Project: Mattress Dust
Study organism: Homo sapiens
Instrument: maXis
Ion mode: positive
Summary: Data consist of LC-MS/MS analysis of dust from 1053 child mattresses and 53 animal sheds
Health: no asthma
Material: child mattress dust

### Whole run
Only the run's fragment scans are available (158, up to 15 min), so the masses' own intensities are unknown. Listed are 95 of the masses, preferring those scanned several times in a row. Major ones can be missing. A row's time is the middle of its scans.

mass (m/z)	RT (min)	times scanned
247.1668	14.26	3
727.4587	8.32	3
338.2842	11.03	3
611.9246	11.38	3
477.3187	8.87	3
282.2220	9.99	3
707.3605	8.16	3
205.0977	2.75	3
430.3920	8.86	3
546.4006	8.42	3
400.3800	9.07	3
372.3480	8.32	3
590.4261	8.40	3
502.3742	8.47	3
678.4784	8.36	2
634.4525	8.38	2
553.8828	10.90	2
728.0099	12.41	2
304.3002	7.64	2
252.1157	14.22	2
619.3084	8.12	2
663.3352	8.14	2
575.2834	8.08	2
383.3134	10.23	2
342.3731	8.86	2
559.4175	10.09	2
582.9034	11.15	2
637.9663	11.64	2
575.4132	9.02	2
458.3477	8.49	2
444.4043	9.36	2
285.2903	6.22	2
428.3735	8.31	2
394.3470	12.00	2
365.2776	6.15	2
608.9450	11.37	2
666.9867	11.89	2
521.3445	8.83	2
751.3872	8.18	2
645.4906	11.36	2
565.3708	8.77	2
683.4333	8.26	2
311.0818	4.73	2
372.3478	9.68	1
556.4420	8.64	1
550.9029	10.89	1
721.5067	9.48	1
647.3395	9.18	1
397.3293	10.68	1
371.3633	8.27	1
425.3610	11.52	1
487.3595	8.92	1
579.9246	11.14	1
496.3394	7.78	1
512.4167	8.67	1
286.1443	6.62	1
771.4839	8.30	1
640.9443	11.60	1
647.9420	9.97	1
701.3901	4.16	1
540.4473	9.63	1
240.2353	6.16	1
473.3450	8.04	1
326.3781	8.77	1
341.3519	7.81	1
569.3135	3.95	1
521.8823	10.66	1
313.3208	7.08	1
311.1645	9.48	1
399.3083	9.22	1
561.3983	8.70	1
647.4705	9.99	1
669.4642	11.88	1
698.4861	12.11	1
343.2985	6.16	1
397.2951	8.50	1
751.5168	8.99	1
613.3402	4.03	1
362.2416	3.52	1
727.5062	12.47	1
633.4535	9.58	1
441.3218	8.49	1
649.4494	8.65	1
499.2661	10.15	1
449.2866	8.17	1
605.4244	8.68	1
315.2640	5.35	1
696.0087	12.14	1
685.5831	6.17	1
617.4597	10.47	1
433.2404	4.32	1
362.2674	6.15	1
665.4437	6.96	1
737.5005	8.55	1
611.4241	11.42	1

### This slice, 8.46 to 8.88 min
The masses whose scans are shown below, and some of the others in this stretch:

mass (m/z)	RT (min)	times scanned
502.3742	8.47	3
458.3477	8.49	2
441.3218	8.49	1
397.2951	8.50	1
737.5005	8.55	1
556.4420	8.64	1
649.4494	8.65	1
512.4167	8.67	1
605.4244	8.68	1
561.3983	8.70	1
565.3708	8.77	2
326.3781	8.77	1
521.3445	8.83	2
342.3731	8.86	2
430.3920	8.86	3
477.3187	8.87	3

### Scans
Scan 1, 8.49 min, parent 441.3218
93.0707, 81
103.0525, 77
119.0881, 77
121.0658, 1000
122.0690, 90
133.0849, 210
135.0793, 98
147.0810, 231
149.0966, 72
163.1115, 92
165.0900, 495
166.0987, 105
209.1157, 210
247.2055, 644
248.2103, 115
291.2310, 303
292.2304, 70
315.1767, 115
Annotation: [M+H]+ of C25H44O6; a weak lead is CCCCCCCCCc1ccc(OCCOCCOCCOCCOCCO)cc1 or something close to it. Confidence 0.52. Likely class: Phenol ethers.
Chance of each structure for C25H44O6 [M+H]+: CCCCCCCCCc1ccc(OCCOCCOCCOCCOCCO)cc1: 0.21; CCCCCCC(C)(C)c1ccc(OCCOCCOCCOCCOCCO)cc1: 0.09; CCC(C)CCC(CC)c1ccc(OCCOCCOCCOCCOCCO)cc1: 0.04; none of these: 0.66
Fragment ions: 315.1767 = C16H27O6+; 291.2310 = C19H31O2+; 247.2055 = C17H27O+; 209.1157 = C12H17O3+; 165.0900 = C10H13O2+; 163.1115 = C11H15O+; 149.0966 = C10H13O+; 147.0810 = C10H11O+; 135.0793 = C9H11O+; 121.0658 = C8H9O+; 103.0525 = C8H7+; 93.0707 = C7H9+

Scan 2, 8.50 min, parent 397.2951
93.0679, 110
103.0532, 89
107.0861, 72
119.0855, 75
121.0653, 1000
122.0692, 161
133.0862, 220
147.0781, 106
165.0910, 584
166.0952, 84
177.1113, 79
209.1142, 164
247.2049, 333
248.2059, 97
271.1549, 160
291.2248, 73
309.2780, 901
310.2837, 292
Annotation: Ion formula probably C23H41O5+. Confidence 0.65.
Chance of each structure for C23H40O5 [M+H]+: nonoxynol 4, CCCCCCCCCc1ccc(OCCOCCOCCOCCO)cc1: 0.50; none of these: 0.50
Fragment ions: 309.2780 = C20H37O2+ loss of C3H4O3; 271.1549 = C14H23O5+; 247.2049 = C17H27O+; 165.0910 = C10H13O2+; 121.0653 = C8H9O+; 119.0855 = C9H11+; 107.0861 = C8H11+; 103.0532 = C8H7+; 93.0679 = C7H9+

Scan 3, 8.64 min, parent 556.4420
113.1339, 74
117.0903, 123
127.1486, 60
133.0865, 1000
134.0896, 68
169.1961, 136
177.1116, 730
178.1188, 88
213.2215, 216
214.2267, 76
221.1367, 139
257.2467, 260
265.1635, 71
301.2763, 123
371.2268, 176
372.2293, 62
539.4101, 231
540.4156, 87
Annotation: [M+NH4]+ of C28H58O9; a weak lead is Octaethylene glycol monododecyl ether, CCCCCCCCCCCCOCCOCCOCCOCCOCCOCCOCCOCCO or something close to it. Confidence 0.60. Likely class: Organooxygen compounds.
Fragment ions: 539.4101 = C28H59O9+ loss of NH3; 371.2268 = C16H35O9+; 265.1635 = C12H25O6+; 257.2467 = C16H33O2+; 221.1367 = C10H21O5+; 213.2215 = C14H29O+; 177.1116 = C8H17O4+; 169.1961 = C12H25+; 133.0865 = C6H13O3+; 127.1486 = C9H19+; 117.0903 = C6H13O2+; 113.1339 = C8H17+

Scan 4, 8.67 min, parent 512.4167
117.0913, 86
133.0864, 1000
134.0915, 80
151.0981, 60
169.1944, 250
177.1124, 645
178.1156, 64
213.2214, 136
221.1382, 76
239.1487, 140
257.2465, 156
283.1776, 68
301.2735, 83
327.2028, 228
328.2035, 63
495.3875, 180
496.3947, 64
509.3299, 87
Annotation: [M+NH4]+ of C26H54O8; a weak lead is Dodecylheptaglycol, CCCCCCCCCCCCOCCOCCOCCOCCOCCOCCOCCO or something close to it. Confidence 0.64. Likely class: Organooxygen compounds.
Fragment ions: 495.3875 = C26H55O8+ loss of NH3; 327.2028 = C14H31O8+; 283.1776 = C12H27O7+; 257.2465 = C16H33O2+; 239.1487 = C10H23O6+; 221.1382 = C10H21O5+; 213.2214 = C14H29O+; 177.1124 = C8H17O4+; 169.1944 = C12H25+; 151.0981 = C6H15O4+; 133.0864 = C6H13O3+; 117.0913 = C6H13O2+

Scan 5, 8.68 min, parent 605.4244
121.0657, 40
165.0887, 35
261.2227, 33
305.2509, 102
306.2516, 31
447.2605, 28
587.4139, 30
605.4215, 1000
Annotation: [M+Na]+ of C30H62O10; a weak lead is Polidocanol, CCCCCCCCCCCCOCCOCCOCCOCCOCCOCCOCCOCCOCCO or something close to it. Confidence 0.67. Likely class: Organooxygen compounds. Another ion of the same compound would help confirm this.
Fragment ions: 605.4215 = precursor; 587.4139 = C30H60NaO9+ loss of H2O; 447.2605 = C20H40NaO9+; 305.2509 = C20H33O2+; 261.2227 = C18H29O+; 121.0657 = C8H9O+

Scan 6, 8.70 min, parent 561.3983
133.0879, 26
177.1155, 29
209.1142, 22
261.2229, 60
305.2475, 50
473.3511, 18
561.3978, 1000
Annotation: Elutes with scan 3, and the two masses fit one molecule, C28H58O9, as [M+NH4]+ there and [M+Na]+ here. [M+Na]+ of C28H58O9; a weak lead is Octaethylene glycol monododecyl ether, CCCCCCCCCCCCOCCOCCOCCOCCOCCOCCOCCOCCO or something close to it. This scan alone may not settle the call. Confidence 0.66.
Fragment ions: 561.3978 = precursor; 473.3511 = C26H49O7+; 261.2229 = C18H29O+

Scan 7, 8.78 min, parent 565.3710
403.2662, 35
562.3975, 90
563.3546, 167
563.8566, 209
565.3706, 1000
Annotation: Ion formula probably C30H54NaO8+. This scan alone may not settle the call.

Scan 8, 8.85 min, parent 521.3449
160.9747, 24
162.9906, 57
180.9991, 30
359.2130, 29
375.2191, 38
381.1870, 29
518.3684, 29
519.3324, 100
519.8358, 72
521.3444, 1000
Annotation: Ion formula probably C28H50NaO7+.

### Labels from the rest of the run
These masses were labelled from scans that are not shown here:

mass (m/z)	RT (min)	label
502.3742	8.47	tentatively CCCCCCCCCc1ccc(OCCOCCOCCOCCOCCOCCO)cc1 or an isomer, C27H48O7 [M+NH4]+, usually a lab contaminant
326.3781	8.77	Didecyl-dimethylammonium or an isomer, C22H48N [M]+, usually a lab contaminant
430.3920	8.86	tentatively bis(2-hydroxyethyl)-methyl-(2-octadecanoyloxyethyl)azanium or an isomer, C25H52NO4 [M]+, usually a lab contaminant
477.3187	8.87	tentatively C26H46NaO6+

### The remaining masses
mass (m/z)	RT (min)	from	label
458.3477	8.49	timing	probably [M+NH4]+ of the molecule that gives 441.3218 (tentatively CCCCCCCCCc1ccc(OCCOCCOCCOCCOCCO)cc1 or an isomer), usually a lab contaminant
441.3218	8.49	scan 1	tentatively CCCCCCCCCc1ccc(OCCOCCOCCOCCOCCO)cc1 or an isomer, C25H44O6 [M+H]+, usually a lab contaminant
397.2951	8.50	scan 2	tentatively C23H41O5+
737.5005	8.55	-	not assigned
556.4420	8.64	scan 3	tentatively Octaethylene glycol monododecyl ether or an isomer, C28H58O9 [M+NH4]+, usually a lab contaminant
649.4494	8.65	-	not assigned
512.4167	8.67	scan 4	tentatively Dodecylheptaglycol or an isomer, C26H54O8 [M+NH4]+, usually a lab contaminant
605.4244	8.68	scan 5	tentatively Polidocanol or an isomer, C30H62O10 [M+Na]+, usually a lab contaminant
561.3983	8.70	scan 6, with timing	probably [M+Na]+ of the molecule that gives 556.4420 (tentatively Octaethylene glycol monododecyl ether or an isomer), usually a lab contaminant
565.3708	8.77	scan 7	tentatively C30H54NaO8+
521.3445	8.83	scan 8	tentatively C28H50NaO7+
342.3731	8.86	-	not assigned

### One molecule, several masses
- At 8.49 min, 2 masses probably come from one molecule, tentatively CCCCCCCCCc1ccc(OCCOCCOCCOCCOCCO)cc1 or an isomer (C25H44O6), usually a lab contaminant: 441.3218 [M+H]+ and 458.3477 [M+NH4]+.
- At 8.64 min, 2 masses probably come from one molecule, tentatively Octaethylene glycol monododecyl ether or an isomer (C28H58O9), usually a lab contaminant: 556.4420 [M+NH4]+ and 561.3983 [M+Na]+.